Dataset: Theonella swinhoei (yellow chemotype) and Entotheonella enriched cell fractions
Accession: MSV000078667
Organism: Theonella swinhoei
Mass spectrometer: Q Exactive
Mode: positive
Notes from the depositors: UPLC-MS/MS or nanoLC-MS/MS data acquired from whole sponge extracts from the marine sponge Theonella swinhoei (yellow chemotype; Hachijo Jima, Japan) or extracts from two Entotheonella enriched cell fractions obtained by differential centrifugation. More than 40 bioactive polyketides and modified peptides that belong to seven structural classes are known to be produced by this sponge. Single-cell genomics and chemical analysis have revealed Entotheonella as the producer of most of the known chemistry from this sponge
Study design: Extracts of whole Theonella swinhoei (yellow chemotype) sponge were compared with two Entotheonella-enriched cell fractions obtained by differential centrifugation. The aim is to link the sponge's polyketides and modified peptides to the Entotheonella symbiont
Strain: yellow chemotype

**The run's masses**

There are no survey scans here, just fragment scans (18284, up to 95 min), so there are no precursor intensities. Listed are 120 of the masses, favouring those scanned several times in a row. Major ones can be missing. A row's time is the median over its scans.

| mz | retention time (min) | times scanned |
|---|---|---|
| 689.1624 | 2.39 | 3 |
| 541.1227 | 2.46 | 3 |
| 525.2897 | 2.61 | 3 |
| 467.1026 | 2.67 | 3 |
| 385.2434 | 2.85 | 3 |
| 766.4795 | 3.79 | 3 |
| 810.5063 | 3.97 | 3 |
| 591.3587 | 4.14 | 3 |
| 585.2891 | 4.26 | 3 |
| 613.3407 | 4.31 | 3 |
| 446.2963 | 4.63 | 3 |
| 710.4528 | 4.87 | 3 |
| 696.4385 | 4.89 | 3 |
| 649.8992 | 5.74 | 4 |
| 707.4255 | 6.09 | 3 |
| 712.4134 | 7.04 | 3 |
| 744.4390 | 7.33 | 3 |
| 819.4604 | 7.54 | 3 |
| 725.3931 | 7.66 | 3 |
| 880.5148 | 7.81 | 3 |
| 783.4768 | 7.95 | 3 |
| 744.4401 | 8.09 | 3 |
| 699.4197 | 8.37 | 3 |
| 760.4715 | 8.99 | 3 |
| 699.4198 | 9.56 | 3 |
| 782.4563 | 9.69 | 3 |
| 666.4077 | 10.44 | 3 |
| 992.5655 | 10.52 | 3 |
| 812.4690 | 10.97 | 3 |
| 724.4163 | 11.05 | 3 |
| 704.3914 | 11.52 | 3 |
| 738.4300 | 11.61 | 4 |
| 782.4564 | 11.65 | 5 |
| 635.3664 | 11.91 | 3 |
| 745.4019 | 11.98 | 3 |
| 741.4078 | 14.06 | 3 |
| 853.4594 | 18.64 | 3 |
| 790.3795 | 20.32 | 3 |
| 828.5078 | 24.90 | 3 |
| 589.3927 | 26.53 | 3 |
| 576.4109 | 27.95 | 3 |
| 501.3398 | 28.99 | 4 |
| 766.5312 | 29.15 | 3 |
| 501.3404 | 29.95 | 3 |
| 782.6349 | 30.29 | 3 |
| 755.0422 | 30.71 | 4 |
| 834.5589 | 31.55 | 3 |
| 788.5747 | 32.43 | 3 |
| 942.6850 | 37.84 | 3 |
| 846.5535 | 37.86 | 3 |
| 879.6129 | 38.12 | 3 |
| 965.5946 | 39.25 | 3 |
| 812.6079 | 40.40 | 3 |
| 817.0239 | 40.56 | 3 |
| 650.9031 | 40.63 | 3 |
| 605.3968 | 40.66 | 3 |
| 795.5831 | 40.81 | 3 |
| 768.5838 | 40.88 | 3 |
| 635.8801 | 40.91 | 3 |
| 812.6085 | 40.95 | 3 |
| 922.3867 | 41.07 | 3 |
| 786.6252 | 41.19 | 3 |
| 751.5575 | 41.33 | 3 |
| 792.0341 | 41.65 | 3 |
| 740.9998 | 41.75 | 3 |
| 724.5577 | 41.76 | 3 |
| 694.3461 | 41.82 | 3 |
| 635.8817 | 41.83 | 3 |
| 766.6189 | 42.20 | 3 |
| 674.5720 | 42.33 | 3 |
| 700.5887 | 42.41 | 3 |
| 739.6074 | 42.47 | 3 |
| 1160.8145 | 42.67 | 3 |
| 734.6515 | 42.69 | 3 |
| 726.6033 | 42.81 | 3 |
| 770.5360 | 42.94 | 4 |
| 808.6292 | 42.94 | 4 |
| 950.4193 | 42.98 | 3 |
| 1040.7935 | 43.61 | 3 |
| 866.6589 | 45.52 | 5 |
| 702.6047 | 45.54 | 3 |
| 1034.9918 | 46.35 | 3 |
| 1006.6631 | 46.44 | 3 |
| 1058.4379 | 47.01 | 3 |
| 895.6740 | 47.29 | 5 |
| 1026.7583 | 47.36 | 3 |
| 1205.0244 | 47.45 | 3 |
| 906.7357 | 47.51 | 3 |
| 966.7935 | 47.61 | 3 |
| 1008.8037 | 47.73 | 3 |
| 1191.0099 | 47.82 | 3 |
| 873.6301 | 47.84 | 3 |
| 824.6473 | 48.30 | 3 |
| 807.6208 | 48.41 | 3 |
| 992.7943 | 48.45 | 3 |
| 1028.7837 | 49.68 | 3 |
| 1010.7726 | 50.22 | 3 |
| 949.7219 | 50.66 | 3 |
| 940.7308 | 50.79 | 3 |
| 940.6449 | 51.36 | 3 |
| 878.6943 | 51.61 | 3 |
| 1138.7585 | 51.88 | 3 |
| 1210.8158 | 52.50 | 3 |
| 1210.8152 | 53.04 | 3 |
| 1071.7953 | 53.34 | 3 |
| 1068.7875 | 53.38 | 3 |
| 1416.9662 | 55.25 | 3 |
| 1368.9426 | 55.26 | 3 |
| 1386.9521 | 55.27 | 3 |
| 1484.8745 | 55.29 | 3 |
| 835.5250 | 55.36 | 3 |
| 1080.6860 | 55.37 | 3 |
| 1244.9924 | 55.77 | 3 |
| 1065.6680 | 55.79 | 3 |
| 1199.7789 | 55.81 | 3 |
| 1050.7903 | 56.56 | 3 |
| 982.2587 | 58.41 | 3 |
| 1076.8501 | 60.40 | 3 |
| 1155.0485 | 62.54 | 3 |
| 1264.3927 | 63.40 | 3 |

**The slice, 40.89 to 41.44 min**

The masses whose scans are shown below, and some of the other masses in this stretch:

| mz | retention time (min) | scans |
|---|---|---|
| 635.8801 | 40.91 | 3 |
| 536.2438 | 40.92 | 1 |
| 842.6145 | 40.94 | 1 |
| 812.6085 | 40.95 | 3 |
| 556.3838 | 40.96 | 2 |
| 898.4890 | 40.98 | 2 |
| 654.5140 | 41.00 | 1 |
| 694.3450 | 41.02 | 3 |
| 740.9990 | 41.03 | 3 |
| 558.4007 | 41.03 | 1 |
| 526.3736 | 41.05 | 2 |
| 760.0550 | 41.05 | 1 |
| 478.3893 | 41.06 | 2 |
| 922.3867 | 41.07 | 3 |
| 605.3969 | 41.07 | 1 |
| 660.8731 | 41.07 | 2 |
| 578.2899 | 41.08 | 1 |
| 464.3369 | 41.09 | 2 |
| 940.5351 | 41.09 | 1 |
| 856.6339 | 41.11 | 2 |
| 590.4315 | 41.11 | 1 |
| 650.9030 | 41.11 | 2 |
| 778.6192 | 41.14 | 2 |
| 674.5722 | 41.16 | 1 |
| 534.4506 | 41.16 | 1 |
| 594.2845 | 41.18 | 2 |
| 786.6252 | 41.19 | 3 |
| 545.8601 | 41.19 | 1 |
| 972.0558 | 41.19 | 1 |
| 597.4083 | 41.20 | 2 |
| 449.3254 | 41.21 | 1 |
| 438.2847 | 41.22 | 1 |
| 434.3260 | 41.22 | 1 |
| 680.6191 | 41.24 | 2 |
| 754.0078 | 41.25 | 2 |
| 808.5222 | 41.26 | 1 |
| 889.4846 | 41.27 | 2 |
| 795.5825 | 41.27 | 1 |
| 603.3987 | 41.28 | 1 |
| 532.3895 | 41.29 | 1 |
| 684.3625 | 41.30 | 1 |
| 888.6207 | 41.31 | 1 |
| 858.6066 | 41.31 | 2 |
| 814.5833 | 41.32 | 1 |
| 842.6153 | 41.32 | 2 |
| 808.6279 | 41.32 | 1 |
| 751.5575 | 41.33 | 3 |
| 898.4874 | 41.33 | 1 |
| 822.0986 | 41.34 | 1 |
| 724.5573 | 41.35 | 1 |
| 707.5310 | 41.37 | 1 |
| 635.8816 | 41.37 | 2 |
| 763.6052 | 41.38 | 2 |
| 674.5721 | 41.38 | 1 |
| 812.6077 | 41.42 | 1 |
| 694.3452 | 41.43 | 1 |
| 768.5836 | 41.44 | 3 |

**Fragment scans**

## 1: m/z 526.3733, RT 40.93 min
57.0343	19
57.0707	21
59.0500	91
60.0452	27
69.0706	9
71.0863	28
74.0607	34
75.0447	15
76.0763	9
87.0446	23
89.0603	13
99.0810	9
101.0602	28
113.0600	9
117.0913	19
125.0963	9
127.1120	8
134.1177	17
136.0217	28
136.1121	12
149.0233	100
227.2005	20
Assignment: Fragments with one fitting formula: 134.1177 C6H16NO2+, 89.0603 C4H9O2+, 87.0446 C4H7O2+, 76.0763 C3H10NO+, 75.0447 C3H7O2+, 74.0607 C3H8NO+, 71.0863 C5H11+, 69.0706 C5H9+, 60.0452 C2H6NO+, 59.0500 C3H7O+, 57.0707 C4H9+, 57.0343 C3H5O+. Formula: undetermined. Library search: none.

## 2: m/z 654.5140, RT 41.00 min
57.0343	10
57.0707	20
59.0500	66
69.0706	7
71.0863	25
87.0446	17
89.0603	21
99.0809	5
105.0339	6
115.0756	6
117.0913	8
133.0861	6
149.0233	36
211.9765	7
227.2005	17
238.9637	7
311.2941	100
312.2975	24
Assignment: Best ion formula, uncertain: C34H72NO10+. (p = 0.66).
Peak assignments:
- 311.2941: C20H39O2+
- 227.2005: C14H27O2+
- 117.0913: C6H13O2+
- 115.0756: C6H11O2+
- 105.0339: C7H5O+
- 99.0809: C6H11O+
- 87.0446: C4H7O2+
- 71.0863: C5H11+
- 69.0706: C5H9+
- 59.0500: C3H7O+
- 57.0707: C4H9+
- 57.0343: C3H5O+
Ranked candidates for C34H68O10 [M+NH4]+:
- 0.38 CCCCCCCCCCCCCCCCCC(=O)OCCOCCOCCOCCOCCOCCOCCOCCO
- 0.05 CC(C)CCCCCCCCCCCCCCC(=O)OCCOCCOCCOCCOCCOCCOCCOCCO
- 0.04 CCCCCCCCCCCC(=O)OCCOCCOCCOCCOCCOCCOCCOCCOCCCCCC
- 0.53 not listed

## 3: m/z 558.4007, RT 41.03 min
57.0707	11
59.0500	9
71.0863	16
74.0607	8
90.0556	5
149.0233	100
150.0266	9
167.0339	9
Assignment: Fragments with one fitting formula: 74.0607 C3H8NO+, 71.0863 C5H11+, 59.0500 C3H7O+, 57.0707 C4H9+. Formula: undetermined. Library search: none.

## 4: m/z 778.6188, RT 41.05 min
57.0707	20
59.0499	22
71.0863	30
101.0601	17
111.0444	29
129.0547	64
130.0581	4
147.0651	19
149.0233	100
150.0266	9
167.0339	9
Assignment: Fragments with one fitting formula: 71.0863 C5H11+, 59.0499 C3H7O+, 57.0707 C4H9+. Formula: undetermined. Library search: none.

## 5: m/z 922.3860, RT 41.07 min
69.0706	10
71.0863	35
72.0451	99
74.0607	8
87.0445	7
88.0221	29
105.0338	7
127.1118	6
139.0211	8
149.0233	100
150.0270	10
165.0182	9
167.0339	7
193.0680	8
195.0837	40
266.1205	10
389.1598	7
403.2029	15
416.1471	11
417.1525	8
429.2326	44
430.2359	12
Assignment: Fragments with one fitting formula: 87.0445 C4H7O2+, 74.0607 C3H8NO+, 72.0451 C3H6NO+, 71.0863 C5H11+, 69.0706 C5H9+. Formula: undetermined. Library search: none.

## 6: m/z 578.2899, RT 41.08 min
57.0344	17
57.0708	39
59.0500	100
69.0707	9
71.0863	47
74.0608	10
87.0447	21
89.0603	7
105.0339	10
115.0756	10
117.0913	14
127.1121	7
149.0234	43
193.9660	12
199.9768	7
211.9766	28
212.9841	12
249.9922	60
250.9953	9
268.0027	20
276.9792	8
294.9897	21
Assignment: Fragments with one fitting formula: 89.0603 C4H9O2+, 87.0447 C4H7O2+, 74.0608 C3H8NO+, 71.0863 C5H11+, 69.0707 C5H9+, 59.0500 C3H7O+, 57.0708 C4H9+, 57.0344 C3H5O+. Formula: undetermined. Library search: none.

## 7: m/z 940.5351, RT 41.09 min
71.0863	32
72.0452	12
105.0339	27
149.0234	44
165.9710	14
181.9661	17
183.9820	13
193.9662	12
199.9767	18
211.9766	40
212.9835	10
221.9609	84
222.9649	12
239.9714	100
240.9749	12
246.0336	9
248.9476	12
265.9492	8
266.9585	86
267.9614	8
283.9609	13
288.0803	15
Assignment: Fragments with one fitting formula: 72.0452 C3H6NO+, 71.0863 C5H11+. Formula: undetermined. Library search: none.

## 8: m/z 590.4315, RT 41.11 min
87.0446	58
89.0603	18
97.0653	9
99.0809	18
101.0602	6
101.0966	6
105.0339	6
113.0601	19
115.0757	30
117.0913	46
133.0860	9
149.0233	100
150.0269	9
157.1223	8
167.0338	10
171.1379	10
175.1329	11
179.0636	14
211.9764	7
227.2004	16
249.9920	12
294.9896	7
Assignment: Fragments with one fitting formula: 89.0603 C4H9O2+, 87.0446 C4H7O2+. Formula: undetermined. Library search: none.

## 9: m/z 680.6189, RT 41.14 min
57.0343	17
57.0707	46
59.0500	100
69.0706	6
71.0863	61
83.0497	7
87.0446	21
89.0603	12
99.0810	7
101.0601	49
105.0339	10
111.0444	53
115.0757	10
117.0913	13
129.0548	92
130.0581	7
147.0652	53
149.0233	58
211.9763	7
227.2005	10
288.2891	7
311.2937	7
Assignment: Ranked ion formulas (unconfirmed): C42H82NO5+, score 0.63. If right, neutral C42H78O5, [M+NH4]+. If C42H82NO5+: fragment formulas: 311.2937 C20H39O2+, 288.2891 C17H38NO2+, 227.2005 C14H27O2+, 147.0652 C6H11O4+, 129.0548 C6H9O3+, 117.0913 C6H13O2+, 115.0757 C6H11O2+, 111.0444 C6H7O2+, 105.0339 C7H5O+, 101.0601 C5H9O2+, 99.0810 C6H11O+, 87.0446 C4H7O2+, 83.0497 C5H7O+, 71.0863 C5H11+, 69.0706 C5H9+, 59.0500 C3H7O+, 57.0707 C4H9+, 57.0343 C3H5O+. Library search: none.

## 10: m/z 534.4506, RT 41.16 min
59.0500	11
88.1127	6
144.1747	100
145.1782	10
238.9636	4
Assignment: Best ion formula, uncertain: C33H60NO4+. (p = 0.53).
Peak assignments:
- 144.1747: C9H22N+
- 88.1127: C5H14N+
- 59.0500: C3H7O+

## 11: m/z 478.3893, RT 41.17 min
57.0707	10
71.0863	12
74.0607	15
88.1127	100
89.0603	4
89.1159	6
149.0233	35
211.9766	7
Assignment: Fragments with one fitting formula: 88.1127 C5H14N+, 74.0607 C3H8NO+, 71.0863 C5H11+, 57.0707 C4H9+. Formula: undetermined. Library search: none.

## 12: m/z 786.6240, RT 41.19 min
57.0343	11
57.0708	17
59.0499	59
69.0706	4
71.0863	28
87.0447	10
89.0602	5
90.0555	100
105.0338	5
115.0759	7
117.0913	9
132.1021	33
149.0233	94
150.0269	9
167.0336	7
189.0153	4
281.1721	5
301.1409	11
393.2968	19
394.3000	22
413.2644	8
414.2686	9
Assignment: Fragments with one fitting formula: 90.0555 C3H8NO2+, 89.0602 C4H9O2+, 87.0447 C4H7O2+, 71.0863 C5H11+, 59.0499 C3H7O+, 57.0708 C4H9+, 57.0343 C3H5O+. Formula: undetermined. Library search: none.

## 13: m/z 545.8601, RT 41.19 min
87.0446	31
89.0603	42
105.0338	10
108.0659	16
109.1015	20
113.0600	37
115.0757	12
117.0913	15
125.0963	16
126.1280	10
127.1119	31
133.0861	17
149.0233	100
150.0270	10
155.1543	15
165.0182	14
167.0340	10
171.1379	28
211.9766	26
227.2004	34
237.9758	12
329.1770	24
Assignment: Fragments with one fitting formula: 155.1543 C9H19N2+, 126.1280 C8H16N+, 108.0659 C3H10NO3+, 89.0603 C4H9O2+, 87.0446 C4H7O2+. Formula: undetermined. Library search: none.

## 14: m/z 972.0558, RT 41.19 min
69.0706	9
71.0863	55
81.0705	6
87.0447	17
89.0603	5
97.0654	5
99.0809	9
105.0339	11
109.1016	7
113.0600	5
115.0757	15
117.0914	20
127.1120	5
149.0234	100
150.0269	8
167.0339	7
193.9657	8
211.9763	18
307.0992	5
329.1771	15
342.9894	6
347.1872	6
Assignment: Fragments with one fitting formula: 89.0603 C4H9O2+, 87.0447 C4H7O2+, 81.0705 C6H9+, 71.0863 C5H11+, 69.0706 C5H9+. Formula: undetermined. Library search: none.

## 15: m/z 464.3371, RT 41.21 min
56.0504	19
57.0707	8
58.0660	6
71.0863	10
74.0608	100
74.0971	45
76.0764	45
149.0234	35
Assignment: Ranked ion formulas (unconfirmed): C27H46NO5+, score 0.62. If right, neutral C27H45NO5, [M+H]+. If C27H46NO5+: assigned product ions: 76.0764 C3H10NO+, 74.0971 C4H12N+, 74.0608 C3H8NO+, 71.0863 C5H11+, 58.0660 C3H8N+, 57.0707 C4H9+, 56.0504 C3H6N+. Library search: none.

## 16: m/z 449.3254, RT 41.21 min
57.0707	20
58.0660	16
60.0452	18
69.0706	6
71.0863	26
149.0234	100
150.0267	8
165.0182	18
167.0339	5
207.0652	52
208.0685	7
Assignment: Likely formula C27H44O5 ([M+H]+, ion C27H45O5+). (p = 0.86).
Peak assignments:
- 207.0652: C11H11O4+
- 167.0339: C8H7O4+
- 165.0182: C8H5O4+
- 71.0863: C5H11+
- 69.0706: C5H9+
- 57.0707: C4H9+

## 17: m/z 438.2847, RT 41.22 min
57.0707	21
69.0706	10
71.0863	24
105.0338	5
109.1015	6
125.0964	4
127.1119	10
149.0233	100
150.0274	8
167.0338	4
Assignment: Best ion formula, uncertain: C24H40NO6+. (p = 0.82).
Peak assignments:
- 167.0338: C8H7O4+
- 127.1119: C8H15O+
- 125.0964: C8H13O+
- 109.1015: C8H13+
- 105.0338: C7H5O+
- 71.0863: C5H11+
- 69.0706: C5H9+
- 57.0707: C4H9+

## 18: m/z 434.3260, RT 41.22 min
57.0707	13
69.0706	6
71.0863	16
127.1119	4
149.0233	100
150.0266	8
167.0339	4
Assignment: Best ion formula, uncertain: C26H44NO4+. (p = 0.70).
Peak assignments:
- 167.0339: C8H7O4+
- 127.1119: C8H15O+
- 71.0863: C5H11+
- 69.0706: C5H9+
- 57.0707: C4H9+

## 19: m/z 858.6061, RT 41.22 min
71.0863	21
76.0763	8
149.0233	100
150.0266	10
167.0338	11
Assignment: Fragments with one fitting formula: 76.0763 C3H10NO+, 71.0863 C5H11+. Formula: undetermined. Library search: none.

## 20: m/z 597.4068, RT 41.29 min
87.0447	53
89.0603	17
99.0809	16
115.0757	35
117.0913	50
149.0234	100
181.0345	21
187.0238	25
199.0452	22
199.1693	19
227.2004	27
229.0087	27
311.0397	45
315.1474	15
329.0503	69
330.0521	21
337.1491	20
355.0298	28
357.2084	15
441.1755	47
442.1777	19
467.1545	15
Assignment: Fragments with one fitting formula: 89.0603 C4H9O2+, 87.0447 C4H7O2+. Formula: undetermined. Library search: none.

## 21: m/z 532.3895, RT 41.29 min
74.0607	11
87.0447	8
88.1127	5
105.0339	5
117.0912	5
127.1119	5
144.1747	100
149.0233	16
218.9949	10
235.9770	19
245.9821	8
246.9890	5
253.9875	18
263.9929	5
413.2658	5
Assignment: Fragments with one fitting formula: 144.1747 C9H22N+, 88.1127 C5H14N+, 87.0447 C4H7O2+, 74.0607 C3H8NO+. Formula: undetermined. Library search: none.

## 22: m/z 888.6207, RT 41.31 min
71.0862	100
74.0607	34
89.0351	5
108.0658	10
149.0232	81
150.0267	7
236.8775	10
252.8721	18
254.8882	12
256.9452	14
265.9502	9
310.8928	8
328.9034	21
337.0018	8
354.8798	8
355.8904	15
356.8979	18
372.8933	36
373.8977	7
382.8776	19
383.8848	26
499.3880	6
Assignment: Fragments with one fitting formula: 108.0658 C3H10NO3+, 74.0607 C3H8NO+, 71.0862 C5H11+. Formula: undetermined. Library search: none.

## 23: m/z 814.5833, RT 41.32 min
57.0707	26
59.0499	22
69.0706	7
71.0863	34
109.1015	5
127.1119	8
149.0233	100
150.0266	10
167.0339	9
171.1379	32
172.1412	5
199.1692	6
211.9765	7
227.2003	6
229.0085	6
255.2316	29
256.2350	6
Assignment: Fragments with one fitting formula: 71.0863 C5H11+, 69.0706 C5H9+, 59.0499 C3H7O+, 57.0707 C4H9+. Formula: undetermined. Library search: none.

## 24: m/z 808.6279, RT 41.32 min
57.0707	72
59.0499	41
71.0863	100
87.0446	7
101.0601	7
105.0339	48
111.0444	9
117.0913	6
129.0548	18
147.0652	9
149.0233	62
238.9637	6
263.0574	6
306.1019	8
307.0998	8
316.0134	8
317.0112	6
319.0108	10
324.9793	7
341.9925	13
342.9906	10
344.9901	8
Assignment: Fragments with one fitting formula: 87.0446 C4H7O2+, 71.0863 C5H11+, 59.0499 C3H7O+, 57.0707 C4H9+. Formula: undetermined. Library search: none.

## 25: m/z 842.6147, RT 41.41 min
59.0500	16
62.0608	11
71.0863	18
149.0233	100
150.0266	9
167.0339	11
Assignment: Fragments with one fitting formula: 71.0863 C5H11+, 62.0608 C2H8NO+, 59.0500 C3H7O+. Formula: undetermined. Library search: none.

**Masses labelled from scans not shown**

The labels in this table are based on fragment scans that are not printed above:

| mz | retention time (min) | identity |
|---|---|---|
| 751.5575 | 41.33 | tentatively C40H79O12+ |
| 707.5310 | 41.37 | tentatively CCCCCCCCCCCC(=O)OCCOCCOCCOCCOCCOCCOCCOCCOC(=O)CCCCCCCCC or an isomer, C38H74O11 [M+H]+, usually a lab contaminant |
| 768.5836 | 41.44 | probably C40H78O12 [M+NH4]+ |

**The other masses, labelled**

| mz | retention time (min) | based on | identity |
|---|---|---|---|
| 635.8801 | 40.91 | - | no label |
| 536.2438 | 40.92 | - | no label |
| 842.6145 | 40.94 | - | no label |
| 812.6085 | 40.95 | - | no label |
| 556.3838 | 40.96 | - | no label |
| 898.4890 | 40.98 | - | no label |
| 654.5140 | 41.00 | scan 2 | tentatively C34H72NO10+ |
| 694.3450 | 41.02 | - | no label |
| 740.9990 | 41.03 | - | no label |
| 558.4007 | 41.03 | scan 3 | no label |
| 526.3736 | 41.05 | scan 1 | no label |
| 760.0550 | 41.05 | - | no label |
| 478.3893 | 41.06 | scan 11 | no label |
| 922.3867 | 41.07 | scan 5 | no label |
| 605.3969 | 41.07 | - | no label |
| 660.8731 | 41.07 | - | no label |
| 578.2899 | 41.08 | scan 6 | no label |
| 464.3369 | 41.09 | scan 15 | no label |
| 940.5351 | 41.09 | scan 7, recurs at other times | no label (perhaps background, or a peak's tail) |
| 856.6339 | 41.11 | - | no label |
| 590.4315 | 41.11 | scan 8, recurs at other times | no label (perhaps background, or a peak's tail) |
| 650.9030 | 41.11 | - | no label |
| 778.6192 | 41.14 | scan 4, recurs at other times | no label (perhaps background, or a peak's tail) |
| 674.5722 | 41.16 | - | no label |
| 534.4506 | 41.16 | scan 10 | tentatively C33H60NO4+ |
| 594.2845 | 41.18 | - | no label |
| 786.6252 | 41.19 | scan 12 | no label |
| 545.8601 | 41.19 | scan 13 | no label |
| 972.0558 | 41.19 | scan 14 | no label |
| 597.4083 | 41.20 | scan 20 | no label |
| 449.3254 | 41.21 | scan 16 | probably C27H44O5 [M+H]+ |
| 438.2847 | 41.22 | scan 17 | tentatively C24H40NO6+ |
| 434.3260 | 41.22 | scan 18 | tentatively C26H44NO4+ |
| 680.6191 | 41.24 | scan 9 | no label |
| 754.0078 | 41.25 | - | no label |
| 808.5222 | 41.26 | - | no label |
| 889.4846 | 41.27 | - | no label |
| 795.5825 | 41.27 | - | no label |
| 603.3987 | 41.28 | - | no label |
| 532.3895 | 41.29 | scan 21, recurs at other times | no label (perhaps background, or a peak's tail) |
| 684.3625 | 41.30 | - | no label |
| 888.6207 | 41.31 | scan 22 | no label |
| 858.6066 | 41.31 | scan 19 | no label |
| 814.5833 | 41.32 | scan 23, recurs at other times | no label (perhaps background, or a peak's tail) |
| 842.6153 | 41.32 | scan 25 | no label |
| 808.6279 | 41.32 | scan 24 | no label |
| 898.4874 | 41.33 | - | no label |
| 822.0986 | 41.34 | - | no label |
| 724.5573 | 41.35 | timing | probably [M+NH4]+ of the molecule that gives 707.5310 (C38H74O11), usually a lab contaminant |
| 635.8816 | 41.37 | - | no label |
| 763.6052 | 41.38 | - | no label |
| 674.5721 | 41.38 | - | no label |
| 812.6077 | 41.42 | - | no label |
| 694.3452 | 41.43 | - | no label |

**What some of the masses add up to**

- At 41.37 min, 2 masses probably come from one molecule, tentatively CCCCCCCCCCCC(=O)OCCOCCOCCOCCOCCOCCOCCOCCOC(=O)CCCCCCCCC or an isomer (C38H74O11), usually a lab contaminant: 707.5310 [M+H]+ and 724.5573 [M+NH4]+.